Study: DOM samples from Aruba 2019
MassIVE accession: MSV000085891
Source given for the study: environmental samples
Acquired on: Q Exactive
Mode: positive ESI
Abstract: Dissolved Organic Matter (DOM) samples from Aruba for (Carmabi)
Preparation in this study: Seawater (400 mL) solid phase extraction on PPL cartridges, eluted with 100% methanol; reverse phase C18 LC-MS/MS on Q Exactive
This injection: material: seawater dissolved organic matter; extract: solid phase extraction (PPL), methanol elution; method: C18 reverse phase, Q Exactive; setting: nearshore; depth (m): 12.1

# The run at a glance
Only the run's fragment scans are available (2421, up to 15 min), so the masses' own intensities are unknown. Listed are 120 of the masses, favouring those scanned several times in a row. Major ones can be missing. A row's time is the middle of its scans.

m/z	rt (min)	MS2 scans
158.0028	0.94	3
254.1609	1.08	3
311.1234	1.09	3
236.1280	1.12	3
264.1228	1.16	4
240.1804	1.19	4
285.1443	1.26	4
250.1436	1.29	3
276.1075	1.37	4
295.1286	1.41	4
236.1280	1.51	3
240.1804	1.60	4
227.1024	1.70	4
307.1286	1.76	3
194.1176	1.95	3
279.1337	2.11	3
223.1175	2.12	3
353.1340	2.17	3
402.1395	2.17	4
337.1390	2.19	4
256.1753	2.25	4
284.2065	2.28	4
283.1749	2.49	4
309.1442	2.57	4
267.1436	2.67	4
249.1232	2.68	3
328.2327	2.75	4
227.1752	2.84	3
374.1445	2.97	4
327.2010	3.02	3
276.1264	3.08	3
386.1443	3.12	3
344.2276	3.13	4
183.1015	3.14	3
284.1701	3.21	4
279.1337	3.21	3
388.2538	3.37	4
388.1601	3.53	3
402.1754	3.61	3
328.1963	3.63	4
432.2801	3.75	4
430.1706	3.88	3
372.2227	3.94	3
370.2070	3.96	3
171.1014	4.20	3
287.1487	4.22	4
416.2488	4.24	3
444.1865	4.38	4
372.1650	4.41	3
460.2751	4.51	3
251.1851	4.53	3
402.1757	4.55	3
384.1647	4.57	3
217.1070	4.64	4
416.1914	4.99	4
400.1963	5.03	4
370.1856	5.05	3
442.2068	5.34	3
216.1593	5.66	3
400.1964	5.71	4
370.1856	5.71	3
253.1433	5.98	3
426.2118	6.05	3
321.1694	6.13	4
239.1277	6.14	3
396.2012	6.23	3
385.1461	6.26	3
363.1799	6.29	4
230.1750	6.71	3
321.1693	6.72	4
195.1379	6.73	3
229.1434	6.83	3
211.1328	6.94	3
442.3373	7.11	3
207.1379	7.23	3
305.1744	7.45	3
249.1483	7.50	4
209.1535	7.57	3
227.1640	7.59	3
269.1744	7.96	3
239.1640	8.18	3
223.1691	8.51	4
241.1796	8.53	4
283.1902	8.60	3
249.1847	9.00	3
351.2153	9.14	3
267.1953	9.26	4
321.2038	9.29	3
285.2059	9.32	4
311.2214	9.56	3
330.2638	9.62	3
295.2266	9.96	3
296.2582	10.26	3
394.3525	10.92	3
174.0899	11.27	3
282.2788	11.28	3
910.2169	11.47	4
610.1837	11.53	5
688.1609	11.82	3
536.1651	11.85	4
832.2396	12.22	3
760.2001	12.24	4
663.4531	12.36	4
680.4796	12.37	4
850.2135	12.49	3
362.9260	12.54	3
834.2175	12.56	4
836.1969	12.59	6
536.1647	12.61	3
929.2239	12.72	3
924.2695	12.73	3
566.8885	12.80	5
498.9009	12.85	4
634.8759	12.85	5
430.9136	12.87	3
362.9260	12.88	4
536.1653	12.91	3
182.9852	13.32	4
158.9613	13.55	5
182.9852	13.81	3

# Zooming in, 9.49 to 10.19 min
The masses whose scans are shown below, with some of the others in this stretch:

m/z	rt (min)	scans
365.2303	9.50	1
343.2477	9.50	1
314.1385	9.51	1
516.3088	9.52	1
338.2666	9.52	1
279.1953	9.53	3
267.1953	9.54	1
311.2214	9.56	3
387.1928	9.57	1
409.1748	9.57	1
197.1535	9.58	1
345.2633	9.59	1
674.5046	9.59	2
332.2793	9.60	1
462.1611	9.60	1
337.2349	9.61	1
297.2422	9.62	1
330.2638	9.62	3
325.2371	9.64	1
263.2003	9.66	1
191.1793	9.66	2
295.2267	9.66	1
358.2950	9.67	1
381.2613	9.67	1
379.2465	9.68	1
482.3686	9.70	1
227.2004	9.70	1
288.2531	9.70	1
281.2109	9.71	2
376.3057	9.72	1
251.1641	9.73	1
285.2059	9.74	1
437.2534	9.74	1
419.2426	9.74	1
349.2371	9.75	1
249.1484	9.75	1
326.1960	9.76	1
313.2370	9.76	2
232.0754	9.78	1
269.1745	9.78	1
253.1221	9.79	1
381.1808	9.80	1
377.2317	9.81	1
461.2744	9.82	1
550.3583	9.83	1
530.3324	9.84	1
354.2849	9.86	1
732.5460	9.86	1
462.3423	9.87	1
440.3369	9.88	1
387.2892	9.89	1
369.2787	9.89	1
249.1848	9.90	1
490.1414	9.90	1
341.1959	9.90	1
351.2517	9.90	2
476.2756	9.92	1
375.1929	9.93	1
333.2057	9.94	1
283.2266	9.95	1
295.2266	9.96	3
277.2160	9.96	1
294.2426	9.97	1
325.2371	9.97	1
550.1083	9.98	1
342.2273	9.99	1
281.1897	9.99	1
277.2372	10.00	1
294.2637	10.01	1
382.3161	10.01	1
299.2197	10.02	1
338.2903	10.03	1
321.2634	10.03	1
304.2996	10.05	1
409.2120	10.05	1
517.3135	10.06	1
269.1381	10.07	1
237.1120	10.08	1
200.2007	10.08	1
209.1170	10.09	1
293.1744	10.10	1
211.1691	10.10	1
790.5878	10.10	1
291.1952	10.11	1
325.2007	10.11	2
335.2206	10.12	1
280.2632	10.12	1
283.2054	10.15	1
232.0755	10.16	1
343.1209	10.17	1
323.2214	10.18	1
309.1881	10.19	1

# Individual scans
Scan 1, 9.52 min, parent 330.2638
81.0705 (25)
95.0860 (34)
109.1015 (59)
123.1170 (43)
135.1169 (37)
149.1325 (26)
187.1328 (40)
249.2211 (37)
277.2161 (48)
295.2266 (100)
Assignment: Ion C18H36NO4+, likely [M+NH4]+ of C18H32O4; structure open. (p = 0.98).
Fragment ions: 81.0705 C6H9+ | 95.0860 C7H11+ | 109.1015 C8H13+ | 123.1170 C9H15+ | 135.1169 C10H15+ | 149.1325 C11H17+ | 187.1328 C10H19O3+ | 249.2211 C17H29O+ | 277.2161 C18H29O2+ (2 H2O + NH3 lost) | 295.2266 C18H31O3+ (H2O + NH3 lost)

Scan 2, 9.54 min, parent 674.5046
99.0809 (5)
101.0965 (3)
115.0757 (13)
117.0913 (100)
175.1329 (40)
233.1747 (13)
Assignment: [M+NH4]+ of C33H68O12, probably PPG (11), CC(O)COC(C)COC(C)COC(C)COC(C)COC(C)COC(C)COC(C)COC(C)COC(C)COC(C)CO. (p = 0.71). Class: Organooxygen compounds.
Structure candidates for C33H68O12 [M+NH4]+, most likely first: PPG (11), CC(O)COC(C)COC(C)COC(C)COC(C)COC(C)COC(C)COC(C)COC(C)COC(C)COC(C)CO 0.71 | none of these 0.29
Fragment ions: 99.0809 C6H11O+ | 115.0757 C6H11O2+ | 117.0913 C6H13O2+ | 175.1329 C9H19O3+ | 233.1747 C12H25O4+

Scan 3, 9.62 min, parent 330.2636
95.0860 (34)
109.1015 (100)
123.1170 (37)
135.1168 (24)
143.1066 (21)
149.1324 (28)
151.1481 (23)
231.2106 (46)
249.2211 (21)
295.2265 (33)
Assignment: Level 3: related to the [M+NH4]+ ion of Nephrosteranic acid, CCCCCCCCCCCC1OC(=O)C(C)C1C(=O)O, with +CH2 (+14.0157 Da). Ion C18H36NO4+, neutral C18H32O4. The formula is firmer than the structure.
Fragment ions: 95.0860 C7H11+ | 109.1015 C8H13+ | 123.1170 C9H15+ | 135.1168 C10H15+ | 149.1324 C11H17+ | 151.1481 C11H19+ | 231.2106 C17H27+ | 249.2211 C17H29O+ | 295.2265 C18H31O3+ (H2O + NH3 lost)

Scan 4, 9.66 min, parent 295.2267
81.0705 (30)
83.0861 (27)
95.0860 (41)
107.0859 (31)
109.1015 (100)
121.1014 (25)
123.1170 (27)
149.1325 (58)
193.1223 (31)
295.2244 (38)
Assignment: Comes out with scan 1, and together they fit one molecule, C18H32O4, as [M+NH4]+ there and [M+H-H2O]+ here. So this ion is probably C18H31O3+.
Fragment ions: 81.0705 C6H9+ | 83.0861 C6H11+ | 95.0860 C7H11+ | 107.0859 C8H11+ | 109.1015 C8H13+ | 121.1014 C9H13+ | 123.1170 C9H15+ | 149.1325 C11H17+ | 193.1223 C12H17O2+ | 295.2244 C18H31O3+ (precursor)

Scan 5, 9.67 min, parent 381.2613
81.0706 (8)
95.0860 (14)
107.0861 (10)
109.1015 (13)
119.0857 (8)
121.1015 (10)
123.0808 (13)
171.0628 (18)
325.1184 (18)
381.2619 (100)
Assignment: Ion C20H38NaO5+, likely [M+Na]+ of C20H38O5; structure open. Another ion of the same compound would help confirm this. (p = 0.79).
Fragment ions: 81.0706 C6H9+ | 95.0860 C7H11+ | 107.0861 C8H11+ | 109.1015 C8H13+ | 119.0857 C9H11+ | 121.1015 C9H13+ | 123.0808 C8H11O+ | 171.0628 C6H12NaO4+ | 381.2619 C20H38NaO5+ (precursor)

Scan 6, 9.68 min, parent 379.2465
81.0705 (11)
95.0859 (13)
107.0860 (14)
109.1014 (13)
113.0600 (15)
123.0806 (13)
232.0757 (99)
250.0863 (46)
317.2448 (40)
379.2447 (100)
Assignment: Small ions: 123.0806 C8H11O+, 113.0600 C6H9O2+, 109.1014 C8H13+, 107.0860 C8H11+, 95.0859 C7H11+, 81.0705 C6H9+. No formula scored well. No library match.

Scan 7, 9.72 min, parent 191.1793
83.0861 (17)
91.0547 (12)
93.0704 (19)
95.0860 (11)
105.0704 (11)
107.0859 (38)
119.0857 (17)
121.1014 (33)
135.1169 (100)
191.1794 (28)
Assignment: Composition C14H23+; not identified further. (p = 1.00).
Fragment ions: 83.0861 C6H11+ | 91.0547 C7H7+ | 93.0704 C7H9+ (C7H14 lost) | 95.0860 C7H11+ (C7H12 lost) | 105.0704 C8H9+ (C6H14 lost) | 107.0859 C8H11+ (C6H12 lost) | 119.0857 C9H11+ (C5H12 lost) | 121.1014 C9H13+ (C5H10 lost) | 135.1169 C10H15+ (C4H8 lost) | 191.1794 C14H23+ (precursor)

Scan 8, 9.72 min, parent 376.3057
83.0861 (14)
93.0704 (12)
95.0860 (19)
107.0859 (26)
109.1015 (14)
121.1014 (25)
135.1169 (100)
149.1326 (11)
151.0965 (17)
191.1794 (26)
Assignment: Appears at about the same time as scan 5, and together they fit one molecule, C20H38O5, as [M+Na]+ there and [M+NH4]+ here. So this ion is probably C20H42NO5+.
Fragment ions: 83.0861 C6H11+ | 93.0704 C7H9+ | 95.0860 C7H11+ | 107.0859 C8H11+ | 109.1015 C8H13+ | 121.1014 C9H13+ | 135.1169 C10H15+ | 149.1326 C11H17+ | 151.0965 C6H15O4+ | 191.1794 C14H23+

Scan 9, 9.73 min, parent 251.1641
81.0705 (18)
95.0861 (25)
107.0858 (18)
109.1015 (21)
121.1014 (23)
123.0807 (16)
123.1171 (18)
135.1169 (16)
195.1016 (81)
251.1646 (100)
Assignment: Ion C15H23O3+, likely [M+H]+ of C15H22O3; structure open. This scan alone may not settle the call. (p = 0.89).
Structure candidates for C15H22O3 [M+H]+, most likely first: 3,5-Di-Tert-Butyl-4-Hydroxybenzoic Acid, CC(C)(C)c1cc(C(=O)O)cc(C(C)(C)C)c1O 0.12 | none of these 0.88
Fragment ions: 81.0705 C6H9+ | 95.0861 C7H11+ | 107.0858 C8H11+ | 109.1015 C8H13+ | 121.1014 C9H13+ | 123.0807 C8H11O+ | 123.1171 C9H15+ | 135.1169 C10H15+ | 195.1016 C11H15O3+ (C4H8 lost) | 251.1646 C15H23O3+ (precursor)

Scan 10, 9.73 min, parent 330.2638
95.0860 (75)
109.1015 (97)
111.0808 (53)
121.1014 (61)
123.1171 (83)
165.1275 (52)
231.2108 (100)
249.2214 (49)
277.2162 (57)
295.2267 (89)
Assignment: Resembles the [M+NH4]+ spectrum of Nephrosteranic acid (CCCCCCCCCCCC1OC(=O)C(C)C1C(=O)O, m/z 316.2482); the precursor differs by +CH2. So [M+NH4]+ of C18H32O4. Treat the relationship as a lead only.
Fragment ions: 95.0860 C7H11+ | 109.1015 C8H13+ | 121.1014 C9H13+ | 123.1171 C9H15+ | 231.2108 C17H27+ | 249.2214 C17H29O+ | 277.2162 C18H29O2+ (2 H2O + NH3 lost) | 295.2267 C18H31O3+ (H2O + NH3 lost)

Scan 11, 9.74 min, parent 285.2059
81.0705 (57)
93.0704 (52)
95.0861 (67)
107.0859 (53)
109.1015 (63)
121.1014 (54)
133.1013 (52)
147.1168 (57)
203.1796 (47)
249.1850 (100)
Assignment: Composition C16H29O4+; not identified further. (p = 1.00).
Fragment ions: 81.0705 C6H9+ | 93.0704 C7H9+ | 95.0861 C7H11+ | 107.0859 C8H11+ | 109.1015 C8H13+ | 121.1014 C9H13+ | 133.1013 C10H13+ | 147.1168 C11H15+ | 203.1796 C15H23+ | 249.1850 C16H25O2+ (2 H2O lost)

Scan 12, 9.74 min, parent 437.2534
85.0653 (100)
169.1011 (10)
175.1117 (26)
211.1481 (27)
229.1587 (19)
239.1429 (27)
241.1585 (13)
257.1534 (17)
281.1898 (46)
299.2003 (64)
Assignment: Ion C24H37O7+, likely [M+H]+ of C24H36O7; structure open. (p = 0.76). Class: Prenol lipids.
Fragment ions: 85.0653 C5H9O+ | 169.1011 C13H13+ | 175.1117 C12H15O+ | 211.1481 C16H19+ | 229.1587 C16H21O+ | 239.1429 C17H19O+ | 241.1585 C17H21O+ | 257.1534 C17H21O2+ | 299.2003 C20H27O2+

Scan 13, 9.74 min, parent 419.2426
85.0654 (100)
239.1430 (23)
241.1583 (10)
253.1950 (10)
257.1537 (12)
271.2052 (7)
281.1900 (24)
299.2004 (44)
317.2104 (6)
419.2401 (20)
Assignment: Appears at about the same time as scan 12, and the two masses fit one molecule, C24H36O7, as [M+H]+ there and [M+H-H2O]+ here. That would make the ion C24H35O6+.
Fragment ions: 85.0654 C5H9O+ | 239.1430 C17H19O+ | 241.1583 C17H21O+ | 253.1950 C19H25+ | 257.1537 C17H21O2+ | 271.2052 C19H27O+ | 281.1900 C20H25O+ | 299.2004 C20H27O2+ | 419.2401 C24H35O6+ (precursor)

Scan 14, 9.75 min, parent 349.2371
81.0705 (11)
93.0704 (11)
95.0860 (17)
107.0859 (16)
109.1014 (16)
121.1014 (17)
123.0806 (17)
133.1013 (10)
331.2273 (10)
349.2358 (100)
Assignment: Composition C21H33O4+; not identified further. (p = 0.99).
Fragment ions: 81.0705 C6H9+ | 93.0704 C7H9+ | 95.0860 C7H11+ | 107.0859 C8H11+ | 109.1014 C8H13+ | 121.1014 C9H13+ | 123.0806 C8H11O+ | 133.1013 C10H13+ | 331.2273 C21H31O3+ (H2O lost) | 349.2358 C21H33O4+ (precursor)

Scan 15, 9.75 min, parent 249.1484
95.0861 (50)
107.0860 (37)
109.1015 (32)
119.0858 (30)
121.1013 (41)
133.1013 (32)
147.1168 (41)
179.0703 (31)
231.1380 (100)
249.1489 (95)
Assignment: Ion C15H21O3+, likely [M+H]+ of C15H20O3; structure open. (p = 0.76).
Fragment ions: 95.0861 C7H11+ | 107.0860 C8H11+ | 109.1015 C8H13+ | 119.0858 C9H11+ | 121.1013 C9H13+ | 133.1013 C10H13+ | 147.1168 C11H15+ | 179.0703 C10H11O3+ (C5H10 lost) | 231.1380 C15H19O2+ (H2O lost) | 249.1489 C15H21O3+ (precursor)

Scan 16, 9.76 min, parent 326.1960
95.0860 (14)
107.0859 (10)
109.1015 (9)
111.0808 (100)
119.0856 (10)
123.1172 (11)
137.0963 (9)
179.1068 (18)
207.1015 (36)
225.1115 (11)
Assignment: Tentative composition C17H28NO5+. (p = 0.88).
Fragment ions: 95.0860 C7H11+ | 107.0859 C8H11+ | 109.1015 C8H13+ | 111.0808 C7H11O+ | 119.0856 C9H11+ | 123.1172 C9H15+ | 137.0963 C9H13O+ | 179.1068 C11H15O2+ | 207.1015 C12H15O3+ | 225.1115 C12H17O4+

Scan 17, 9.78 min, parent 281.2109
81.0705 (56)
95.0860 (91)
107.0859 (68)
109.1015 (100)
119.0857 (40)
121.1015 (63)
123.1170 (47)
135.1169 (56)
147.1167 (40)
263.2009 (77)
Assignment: Composition C17H29O3+; not identified further. (p = 1.00).
Fragment ions: 81.0705 C6H9+ | 95.0860 C7H11+ | 107.0859 C8H11+ | 109.1015 C8H13+ | 119.0857 C9H11+ | 121.1015 C9H13+ | 123.1170 C9H15+ | 135.1169 C10H15+ | 147.1167 C11H15+ | 263.2009 C17H27O2+ (H2O lost)

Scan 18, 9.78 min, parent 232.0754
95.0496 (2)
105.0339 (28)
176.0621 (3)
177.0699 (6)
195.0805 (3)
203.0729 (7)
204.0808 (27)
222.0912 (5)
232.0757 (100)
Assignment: [M+H-H2O]+ of C16H11NO2, probably 2-Cyano-3,3-diphenylacrylic acid, N#CC(C(=O)O)=C(c1ccccc1)c1ccccc1. (p = 0.80). Class: Benzene and substituted derivatives.
Structure candidates for C16H11NO2 [M+H-H2O]+, most likely first: 2-Cyano-3,3-diphenylacrylic acid, N#CC(C(=O)O)=C(c1ccccc1)c1ccccc1 0.80 | none of these 0.20
Fragment ions: 105.0339 C7H5O+ | 176.0621 C14H8+• | 177.0699 C14H9+ (C2HNO lost) | 203.0729 C15H9N+• | 204.0808 C15H10N+ (CO lost) | 232.0757 C16H10NO+ (precursor)

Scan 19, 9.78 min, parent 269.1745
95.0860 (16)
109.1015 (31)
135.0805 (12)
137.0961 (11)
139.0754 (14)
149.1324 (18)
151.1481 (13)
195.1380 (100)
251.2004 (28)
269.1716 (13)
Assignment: Ion C15H25O4+, likely [M+H]+ of C15H24O4; structure open. (p = 0.90).
Fragment ions: 95.0860 C7H11+ | 109.1015 C8H13+ | 135.0805 C9H11O+ | 137.0961 C9H13O+ | 139.0754 C8H11O2+ | 149.1324 C11H17+ | 151.1481 C11H19+ | 195.1380 C12H19O2+ (C3H6O2 lost)

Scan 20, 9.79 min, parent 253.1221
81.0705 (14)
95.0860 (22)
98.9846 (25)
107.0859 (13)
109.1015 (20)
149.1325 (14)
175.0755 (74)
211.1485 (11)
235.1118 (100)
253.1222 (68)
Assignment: Ion C17H17O2+, likely [M+H]+ of C17H16O2; structure open. This scan alone may not settle the call. (p = 0.77).
Fragment ions: 81.0705 C6H9+ | 95.0860 C7H11+ | 107.0859 C8H11+ | 175.0755 C11H11O2+ (C6H6 lost) | 235.1118 C17H15O+ (H2O lost) | 253.1222 C17H17O2+ (precursor)

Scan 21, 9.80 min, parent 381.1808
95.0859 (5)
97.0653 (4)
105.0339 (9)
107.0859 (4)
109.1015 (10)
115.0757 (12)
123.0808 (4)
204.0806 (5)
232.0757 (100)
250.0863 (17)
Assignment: Ion C22H25N2O4+, likely [M+NH4]+ of C22H21NO4; structure open. (p = 0.93). Class: Benzene and substituted derivatives.
Structure candidates for C22H21NO4 [M+NH4]+, most likely first: CCC(COC(=O)C(C#N)=C(c1ccccc1)c1ccccc1)CC(=O)O 0.35 | N#CC(C(=O)OCCCCCC(=O)O)=C(c1ccccc1)c1ccccc1 (in silico) 0.13 | none of these 0.52
Fragment ions: 95.0859 C7H11+ | 105.0339 C7H5O+ | 107.0859 C8H11+ | 109.1015 C8H13+ | 115.0757 C6H11O2+ | 123.0808 C8H11O+ | 204.0806 C15H10N+ | 232.0757 C16H10NO+ | 250.0863 C16H12NO2+

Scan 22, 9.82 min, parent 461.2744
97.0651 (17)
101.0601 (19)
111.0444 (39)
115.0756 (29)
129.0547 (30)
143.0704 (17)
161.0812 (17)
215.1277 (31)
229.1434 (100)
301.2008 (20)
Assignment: Ion C23H41O9+, likely [M+H]+ of C23H40O9; structure open. (p = 0.94).
Fragment ions: 97.0651 C6H9O+ | 101.0601 C5H9O2+ | 111.0444 C6H7O2+ | 115.0756 C6H11O2+ | 129.0547 C6H9O3+ | 143.0704 C7H11O3+ | 161.0812 C7H13O4+ | 215.1277 C11H19O4+ | 229.1434 C12H21O4+ | 301.2008 C16H29O5+

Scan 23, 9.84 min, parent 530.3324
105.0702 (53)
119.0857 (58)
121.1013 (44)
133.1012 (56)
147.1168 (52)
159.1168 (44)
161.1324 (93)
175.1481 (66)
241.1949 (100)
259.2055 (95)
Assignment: Ion C27H48NO9+, likely [M+NH4]+ of C27H44O9; structure open. (p = 0.97).
Fragment ions: 105.0702 C8H9+ | 119.0857 C9H11+ | 121.1013 C9H13+ | 133.1012 C10H13+ | 147.1168 C11H15+ | 159.1168 C12H15+ | 161.1324 C12H17+ | 175.1481 C13H19+ | 241.1949 C18H25+ | 259.2055 C18H27O+

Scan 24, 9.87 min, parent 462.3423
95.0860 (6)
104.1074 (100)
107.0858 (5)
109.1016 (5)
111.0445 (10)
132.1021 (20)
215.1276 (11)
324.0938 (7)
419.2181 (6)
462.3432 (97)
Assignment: Composition C24H48NO7+; not identified further. (p = 0.91).
Fragment ions: 95.0860 C7H11+ | 104.1074 C5H14NO+ | 107.0858 C8H11+ | 109.1016 C8H13+ | 111.0445 C6H7O2+ | 132.1021 C6H14NO2+ | 215.1276 C11H19O4+ | 462.3432 C24H48NO7+ (precursor)

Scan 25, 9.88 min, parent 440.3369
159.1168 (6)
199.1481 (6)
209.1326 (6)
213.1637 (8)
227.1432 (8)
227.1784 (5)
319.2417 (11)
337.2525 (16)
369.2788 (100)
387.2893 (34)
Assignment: Level 3: C25H42O5 | [M+NH4]+ | Cholic Acid, Methyl Ester or isomer | COC(=O)CCC(C)C1CCC2C3C(O)CC4CC(O)CCC4(C)C3CC(O)C12C. Belongs to Steroids and steroid derivatives.
Fragment ions: 159.1168 C12H15+ | 199.1481 C15H19+ | 209.1326 C16H17+ | 213.1637 C16H21+ | 337.2525 C24H33O+ | 369.2788 C25H37O2+ | 387.2893 C25H39O3+ (2 H2O + NH3 lost)

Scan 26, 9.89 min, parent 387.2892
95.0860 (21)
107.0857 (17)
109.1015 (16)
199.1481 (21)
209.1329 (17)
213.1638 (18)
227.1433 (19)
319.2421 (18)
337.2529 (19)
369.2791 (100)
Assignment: Appears at about the same time as scan 25, and the two masses fit one molecule, C25H42O5, as [M+NH4]+ there and [M+H-2H2O]+ here. So this ion is probably C25H39O3+.
Fragment ions: 95.0860 C7H11+ | 107.0857 C8H11+ | 109.1015 C8H13+ | 199.1481 C15H19+ | 209.1329 C16H17+ | 213.1638 C16H21+ | 227.1433 C16H19O+ | 319.2421 C24H31+ | 337.2529 C24H33O+ | 369.2791 C25H37O2+ (H2O lost)

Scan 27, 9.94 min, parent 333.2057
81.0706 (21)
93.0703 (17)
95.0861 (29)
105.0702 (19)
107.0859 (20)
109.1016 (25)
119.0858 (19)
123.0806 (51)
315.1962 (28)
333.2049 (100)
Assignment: Level 3: related to the [M+H-2H2O]+ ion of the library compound, CC1CCC2(CO)C(C(=O)O)=CCCC2C1(C)CCC(CO)CCO, with +O -H2 (+13.9793 Da). That gives C20H29O4+. The link is tentative.
Fragment ions: 81.0706 C6H9+ | 93.0703 C7H9+ | 95.0861 C7H11+ | 105.0702 C8H9+ | 107.0859 C8H11+ | 109.1016 C8H13+ | 119.0858 C9H11+ | 123.0806 C8H11O+ | 315.1962 C20H27O3+ (H2O lost) | 333.2049 C20H29O4+ (precursor)

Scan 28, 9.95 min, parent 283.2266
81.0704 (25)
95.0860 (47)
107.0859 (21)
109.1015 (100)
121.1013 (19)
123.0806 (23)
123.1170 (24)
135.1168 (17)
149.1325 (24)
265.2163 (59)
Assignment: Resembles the [M+H]+ spectrum of FA 18:2;O (m/z 297.2424); the precursor differs by -CH2. So [M+H]+ of C17H30O3. The scaffold is a hypothesis.
Fragment ions: 81.0704 C6H9+ | 95.0860 C7H11+ | 107.0859 C8H11+ | 109.1015 C8H13+ | 121.1013 C9H13+ | 123.1170 C9H15+ | 135.1168 C10H15+ | 149.1325 C11H17+ | 265.2163 C17H29O2+ (H2O lost)

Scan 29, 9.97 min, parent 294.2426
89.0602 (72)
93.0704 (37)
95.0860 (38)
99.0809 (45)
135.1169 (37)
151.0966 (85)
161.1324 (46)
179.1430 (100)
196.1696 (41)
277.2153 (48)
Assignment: Composition C18H32NO2+; not identified further. (p = 0.91).
Fragment ions: 93.0704 C7H9+ | 95.0860 C7H11+ | 99.0809 C6H11O+ | 135.1169 C10H15+ | 161.1324 C12H17+ | 179.1430 C12H19O+ | 196.1696 C12H22NO+ (C6H10O lost)

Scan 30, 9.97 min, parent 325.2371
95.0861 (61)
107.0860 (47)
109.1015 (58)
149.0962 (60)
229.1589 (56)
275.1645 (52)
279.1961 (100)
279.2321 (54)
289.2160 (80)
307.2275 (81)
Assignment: Composition C19H33O4+; not identified further. (p = 1.00).
Fragment ions: 95.0861 C7H11+ | 107.0860 C8H11+ | 109.1015 C8H13+ | 149.0962 C10H13O+ | 229.1589 C16H21O+ | 279.1961 C17H27O3+ (C2H6O lost) | 279.2321 C18H31O2+ (CH2O2 lost) | 289.2160 C19H29O2+ (2 H2O lost) | 307.2275 C19H31O3+ (H2O lost)

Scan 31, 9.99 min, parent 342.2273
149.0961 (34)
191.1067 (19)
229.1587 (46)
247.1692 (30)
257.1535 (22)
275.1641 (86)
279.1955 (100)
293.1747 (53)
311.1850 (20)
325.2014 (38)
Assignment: Composition C18H32NO5+; not identified further. (p = 1.00).
Fragment ions: 149.0961 C10H13O+ | 229.1587 C16H21O+ | 247.1692 C16H23O2+ | 257.1535 C17H21O2+ | 275.1641 C17H23O3+ | 279.1955 C17H27O3+ (CH5NO2 lost) | 293.1747 C17H25O4+ | 311.1850 C17H27O5+ (CH5N lost) | 325.2014 C18H29O5+ (NH3 lost)

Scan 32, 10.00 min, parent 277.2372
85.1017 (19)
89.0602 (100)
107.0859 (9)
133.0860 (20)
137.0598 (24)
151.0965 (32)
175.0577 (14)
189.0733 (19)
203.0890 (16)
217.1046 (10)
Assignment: Ion C15H33O4+, likely [M+H]+ of C15H32O4; structure open. (p = 0.95).
Structure candidates for C15H32O4 [M+H]+, most likely first: 2-[2-(2-nonoxyethoxy)ethoxy]ethanol, CCCCCCCCCOCCOCCOCCO 0.44 | none of these 0.56
Fragment ions: 85.1017 C6H13+ | 107.0859 C8H11+ | 151.0965 C6H15O4+

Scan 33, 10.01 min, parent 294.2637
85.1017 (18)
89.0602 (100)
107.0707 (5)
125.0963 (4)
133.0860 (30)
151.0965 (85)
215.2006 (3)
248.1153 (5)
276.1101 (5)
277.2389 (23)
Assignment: Elutes with scan 32, and the two masses fit one molecule, C15H32O4, as [M+H]+ there and [M+NH4]+ here. That would make the ion C15H36NO4+.
Structure candidates for C15H32O4 [M+NH4]+, most likely first: 2-[2-(2-nonoxyethoxy)ethoxy]ethanol, CCCCCCCCCOCCOCCOCCO 0.45 | 2-[2-[2-(7-methyloctoxy)ethoxy]ethoxy]ethanol, CC(C)CCCCCCOCCOCCOCCO 0.04 | none of these 0.51
Fragment ions: 85.1017 C6H13+ | 107.0707 C4H11O3+ | 125.0963 C8H13O+ | 151.0965 C6H15O4+

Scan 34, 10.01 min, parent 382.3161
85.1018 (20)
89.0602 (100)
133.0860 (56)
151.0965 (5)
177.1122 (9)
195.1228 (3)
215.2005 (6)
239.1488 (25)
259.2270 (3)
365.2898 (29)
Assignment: Ion C19H44NO6+, likely [M+NH4]+ of C19H40O6; structure open. (p = 1.00). Class: Organooxygen compounds.
Fragment ions: 85.1018 C6H13+ | 89.0602 C4H9O2+ | 133.0860 C6H13O3+ | 151.0965 C6H15O4+ | 177.1122 C8H17O4+ | 239.1488 C10H23O6+ | 365.2898 C19H41O6+ (NH3 lost)

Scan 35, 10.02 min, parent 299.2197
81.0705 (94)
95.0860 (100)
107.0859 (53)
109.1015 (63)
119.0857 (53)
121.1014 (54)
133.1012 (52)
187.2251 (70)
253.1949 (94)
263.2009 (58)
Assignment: Comes out with scan 32, and the two masses fit one molecule, C15H32O4, as [M+H]+ there and [M+Na]+ here. The ion is then C15H32NaO4+.
Fragment ions: 81.0705 C6H9+ | 95.0860 C7H11+ | 107.0859 C8H11+ | 109.1015 C8H13+ | 119.0857 C9H11+ | 121.1014 C9H13+ | 133.1012 C10H13+

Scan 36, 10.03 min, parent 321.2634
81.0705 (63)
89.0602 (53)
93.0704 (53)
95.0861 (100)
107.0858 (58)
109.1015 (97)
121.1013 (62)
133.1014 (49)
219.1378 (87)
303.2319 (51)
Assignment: Ion C17H37O5+, likely [M+H]+ of C17H36O5; structure open. (p = 0.97).
Structure candidates for C17H36O5 [M+H]+, most likely first: 2-[2-[2-(2-nonoxyethoxy)ethoxy]ethoxy]ethanol, CCCCCCCCCOCCOCCOCCOCCO 0.18 | none of these 0.82
Fragment ions: 81.0705 C6H9+ | 93.0704 C7H9+ | 95.0861 C7H11+ | 107.0858 C8H11+ | 109.1015 C8H13+ | 121.1013 C9H13+ | 133.1014 C10H13+

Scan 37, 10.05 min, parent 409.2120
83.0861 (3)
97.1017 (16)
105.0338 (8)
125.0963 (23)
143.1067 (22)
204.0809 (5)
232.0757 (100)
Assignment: Ion C24H29N2O4+, likely [M+NH4]+ of C24H25NO4; structure open. (p = 0.95). Class: Benzene and substituted derivatives.
Fragment ions: 97.1017 C7H13+ | 105.0338 C7H5O+ | 125.0963 C8H13O+ | 143.1067 C8H15O2+ | 204.0809 C15H10N+ | 232.0757 C16H10NO+

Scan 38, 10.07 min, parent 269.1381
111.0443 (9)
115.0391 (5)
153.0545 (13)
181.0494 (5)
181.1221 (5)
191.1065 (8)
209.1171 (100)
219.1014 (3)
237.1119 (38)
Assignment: Composition C14H21O5+; not identified further. (p = 1.00).
Fragment ions: 111.0443 C6H7O2+ | 115.0391 C5H7O3+ | 153.0545 C8H9O3+ | 181.0494 C9H9O4+ (C5H12O lost) | 181.1221 C11H17O2+ (C3H4O3 lost) | 191.1065 C12H15O2+ (C2H6O3 lost) | 209.1171 C12H17O3+ (C2H4O2 lost) | 237.1119 C13H17O4+ (CH4O lost)

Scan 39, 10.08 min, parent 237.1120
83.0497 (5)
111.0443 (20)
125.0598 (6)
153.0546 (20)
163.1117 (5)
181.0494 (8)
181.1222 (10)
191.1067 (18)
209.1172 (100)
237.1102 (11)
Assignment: Composition C13H17O4+; not identified further. (p = 0.99).
Fragment ions: 83.0497 C5H7O+ | 111.0443 C6H7O2+ | 125.0598 C7H9O2+ | 153.0546 C8H9O3+ (C5H8O lost) | 163.1117 C11H15O+ (C2H2O3 lost) | 181.0494 C9H9O4+ (C4H8 lost) | 181.1222 C11H17O2+ (C2O2 lost) | 191.1067 C12H15O2+ (CH2O2 lost) | 209.1172 C12H17O3+ (CO lost) | 237.1102 C13H17O4+ (precursor)

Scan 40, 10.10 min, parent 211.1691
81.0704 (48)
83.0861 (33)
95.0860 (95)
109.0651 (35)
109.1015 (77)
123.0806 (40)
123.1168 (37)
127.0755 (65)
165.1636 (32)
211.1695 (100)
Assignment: Ion C13H23O2+, likely [M+H]+ of C13H22O2; structure open. (p = 0.98).
Fragment ions: 81.0704 C6H9+ | 83.0861 C6H11+ | 95.0860 C7H11+ | 109.0651 C7H9O+ | 109.1015 C8H13+ | 123.0806 C8H11O+ (C5H12O lost) | 123.1168 C9H15+ (C4H8O2 lost) | 127.0755 C7H11O2+ (C6H12 lost) | 165.1636 C12H21+ (CH2O2 lost) | 211.1695 C13H23O2+ (precursor)

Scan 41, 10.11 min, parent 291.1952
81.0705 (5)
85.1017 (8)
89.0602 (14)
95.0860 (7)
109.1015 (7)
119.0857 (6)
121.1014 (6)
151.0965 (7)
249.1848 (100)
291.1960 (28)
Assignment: Composition C18H27O3+; not identified further. (p = 1.00).
Fragment ions: 81.0705 C6H9+ | 85.1017 C6H13+ | 95.0860 C7H11+ | 109.1015 C8H13+ | 119.0857 C9H11+ | 121.1014 C9H13+ | 249.1848 C16H25O2+ (C2H2O lost) | 291.1960 C18H27O3+ (precursor)

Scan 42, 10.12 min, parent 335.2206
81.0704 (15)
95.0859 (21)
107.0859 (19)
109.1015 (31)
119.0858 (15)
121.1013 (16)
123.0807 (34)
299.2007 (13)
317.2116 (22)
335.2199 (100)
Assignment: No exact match. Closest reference: 6-Oxocativic acid, CC1=CC(=O)C2C(C)(C)CCCC2(C)C1CCC(C)CC(=O)O ([M+H]+ 321.2424), shifted by +13.9793 (+O -H2). That gives C20H30O4 ([M+H]+). The scaffold is a hypothesis.
Fragment ions: 81.0704 C6H9+ | 95.0859 C7H11+ | 107.0859 C8H11+ | 109.1015 C8H13+ | 119.0858 C9H11+ | 121.1013 C9H13+ | 123.0807 C8H11O+ | 299.2007 C20H27O2+ (2 H2O lost) | 317.2116 C20H29O3+ (H2O lost) | 335.2199 C20H31O4+ (precursor)

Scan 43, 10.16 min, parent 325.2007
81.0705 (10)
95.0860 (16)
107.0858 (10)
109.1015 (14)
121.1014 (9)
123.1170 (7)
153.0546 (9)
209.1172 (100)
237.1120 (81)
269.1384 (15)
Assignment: Ion C18H29O5+, likely [M+H]+ of C18H28O5; structure open. (p = 0.74).
Fragment ions: 81.0705 C6H9+ | 95.0860 C7H11+ | 107.0858 C8H11+ | 109.1015 C8H13+ | 121.1014 C9H13+ | 123.1170 C9H15+ | 153.0546 C8H9O3+ | 209.1172 C12H17O3+ | 237.1120 C13H17O4+ (C5H12O lost) | 269.1384 C14H21O5+ (C4H8 lost)

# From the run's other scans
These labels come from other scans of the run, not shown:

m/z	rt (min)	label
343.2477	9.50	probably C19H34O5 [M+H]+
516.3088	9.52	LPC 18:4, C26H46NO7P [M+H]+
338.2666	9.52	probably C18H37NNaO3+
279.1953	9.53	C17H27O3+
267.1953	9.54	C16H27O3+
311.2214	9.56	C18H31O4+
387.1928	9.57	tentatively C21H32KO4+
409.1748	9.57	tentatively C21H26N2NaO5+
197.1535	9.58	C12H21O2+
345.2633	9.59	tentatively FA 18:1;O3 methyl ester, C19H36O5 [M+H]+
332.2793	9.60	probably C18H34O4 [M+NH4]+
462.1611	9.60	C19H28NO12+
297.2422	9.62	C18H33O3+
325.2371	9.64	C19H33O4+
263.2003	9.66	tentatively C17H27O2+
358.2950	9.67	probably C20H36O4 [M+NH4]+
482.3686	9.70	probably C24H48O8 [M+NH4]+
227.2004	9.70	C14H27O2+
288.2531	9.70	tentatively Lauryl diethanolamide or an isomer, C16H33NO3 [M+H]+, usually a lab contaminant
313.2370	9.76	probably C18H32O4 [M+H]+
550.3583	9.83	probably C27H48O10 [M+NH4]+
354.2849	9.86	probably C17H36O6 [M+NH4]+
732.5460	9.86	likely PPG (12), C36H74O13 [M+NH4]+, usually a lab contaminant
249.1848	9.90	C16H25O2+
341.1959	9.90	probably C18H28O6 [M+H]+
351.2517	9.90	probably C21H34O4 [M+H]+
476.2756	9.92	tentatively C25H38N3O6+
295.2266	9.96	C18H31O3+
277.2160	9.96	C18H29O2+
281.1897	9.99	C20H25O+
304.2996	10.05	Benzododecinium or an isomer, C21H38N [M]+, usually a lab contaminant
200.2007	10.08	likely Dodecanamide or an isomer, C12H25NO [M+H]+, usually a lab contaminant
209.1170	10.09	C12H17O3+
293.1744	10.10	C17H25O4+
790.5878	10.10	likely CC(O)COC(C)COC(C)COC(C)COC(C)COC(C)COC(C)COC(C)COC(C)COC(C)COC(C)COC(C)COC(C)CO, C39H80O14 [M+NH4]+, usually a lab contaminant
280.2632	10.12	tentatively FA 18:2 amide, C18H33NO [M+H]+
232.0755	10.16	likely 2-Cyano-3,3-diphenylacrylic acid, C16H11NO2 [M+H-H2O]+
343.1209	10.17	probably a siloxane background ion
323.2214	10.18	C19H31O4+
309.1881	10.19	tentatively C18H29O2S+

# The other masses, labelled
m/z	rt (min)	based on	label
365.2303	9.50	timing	probably [M+Na]+ of the molecule that gives 343.2477 (C19H34O5)
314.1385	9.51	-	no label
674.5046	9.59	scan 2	likely PPG (11), C33H68O12 [M+NH4]+, usually a lab contaminant
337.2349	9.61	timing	probably [M+Na]+ of the molecule that gives 332.2793 (C18H34O4)
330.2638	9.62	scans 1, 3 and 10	probably C18H32O4 [M+NH4]+
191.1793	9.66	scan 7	C14H23+
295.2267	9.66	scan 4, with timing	probably [M+H-H2O]+ of the molecule that gives 330.2638 (C18H32O4)
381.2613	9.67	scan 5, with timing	probably [M+Na]+ of the molecule that gives 376.3057 (C20H38O5)
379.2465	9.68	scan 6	no label
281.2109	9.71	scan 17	C17H29O3+
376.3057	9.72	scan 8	probably C20H38O5 [M+NH4]+
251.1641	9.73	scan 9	probably C15H22O3 [M+H]+
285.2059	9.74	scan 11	C16H29O4+
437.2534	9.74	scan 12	probably C24H36O7 [M+H]+
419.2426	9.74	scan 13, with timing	probably [M+H-H2O]+ of the molecule that gives 437.2534 (C24H36O7)
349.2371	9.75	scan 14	C21H33O4+
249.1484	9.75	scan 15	probably C15H20O3 [M+H]+
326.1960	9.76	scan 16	tentatively C17H28NO5+
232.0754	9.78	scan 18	likely 2-Cyano-3,3-diphenylacrylic acid, C16H11NO2 [M+H-H2O]+
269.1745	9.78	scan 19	probably C15H24O4 [M+H]+
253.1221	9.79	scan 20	probably C17H16O2 [M+H]+
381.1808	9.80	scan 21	probably C22H21NO4 [M+NH4]+
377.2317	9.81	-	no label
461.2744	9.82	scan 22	probably C23H40O9 [M+H]+
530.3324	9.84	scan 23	probably C27H44O9 [M+NH4]+
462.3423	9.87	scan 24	C24H48NO7+
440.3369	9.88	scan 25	tentatively Cholic Acid, Methyl Ester or an isomer, C25H42O5 [M+NH4]+
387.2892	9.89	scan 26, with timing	probably [M+H-2H2O]+ of the molecule that gives 440.3369 (tentatively Cholic Acid, Methyl Ester or an isomer)
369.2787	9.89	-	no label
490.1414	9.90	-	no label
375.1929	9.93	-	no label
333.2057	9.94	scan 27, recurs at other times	C20H29O4+ (perhaps background, or a peak's tail)
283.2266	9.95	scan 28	probably C17H30O3 [M+H]+
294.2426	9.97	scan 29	C18H32NO2+
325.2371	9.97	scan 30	C19H33O4+
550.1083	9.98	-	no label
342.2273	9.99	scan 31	C18H32NO5+
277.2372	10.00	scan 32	probably C15H32O4 [M+H]+
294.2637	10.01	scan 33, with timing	probably [M+NH4]+ of the molecule that gives 277.2372 (C15H32O4)
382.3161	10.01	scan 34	probably C19H40O6 [M+NH4]+
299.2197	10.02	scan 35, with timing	probably [M+Na]+ of the molecule that gives 277.2372 (C15H32O4)
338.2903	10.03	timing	probably [M+NH4]+ of the molecule that gives 321.2634 (C17H36O5)
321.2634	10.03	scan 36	probably C17H36O5 [M+H]+
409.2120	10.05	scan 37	probably C24H25NO4 [M+NH4]+
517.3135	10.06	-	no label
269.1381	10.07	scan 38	C14H21O5+
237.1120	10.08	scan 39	C13H17O4+
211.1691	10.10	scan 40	probably C13H22O2 [M+H]+
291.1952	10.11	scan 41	C18H27O3+
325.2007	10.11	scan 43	probably C18H28O5 [M+H]+
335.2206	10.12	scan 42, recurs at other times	probably C20H30O4 [M+H]+ (perhaps background, or a peak's tail)
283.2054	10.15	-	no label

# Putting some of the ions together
- At 9.50 min, 2 masses probably come from one molecule, C19H34O5: 343.2477 [M+H]+ and 365.2303 [M+Na]+.
- At 9.60 min, 2 masses probably come from one molecule, C18H34O4: 332.2793 [M+NH4]+ and 337.2349 [M+Na]+.
- At 9.62 min, 2 masses probably come from one molecule, C18H32O4: 330.2638 [M+NH4]+ and 295.2267 [M+H-H2O]+.
- At 9.72 min, 2 masses probably come from one molecule, C20H38O5: 376.3057 [M+NH4]+ and 381.2613 [M+Na]+.
- At 9.74 min, 2 masses probably come from one molecule, C24H36O7: 437.2534 [M+H]+ and 419.2426 [M+H-H2O]+.
- At 9.88 min, 2 masses probably come from one molecule, tentatively Cholic Acid, Methyl Ester or an isomer (C25H42O5): 440.3369 [M+NH4]+ and 387.2892 [M+H-2H2O]+.
- At 10.00 min, 3 masses probably come from one molecule, C15H32O4: 277.2372 [M+H]+, 299.2197 [M+Na]+ and 294.2637 [M+NH4]+.
- At 10.03 min, 2 masses probably come from one molecule, C17H36O5: 321.2634 [M+H]+ and 338.2903 [M+NH4]+.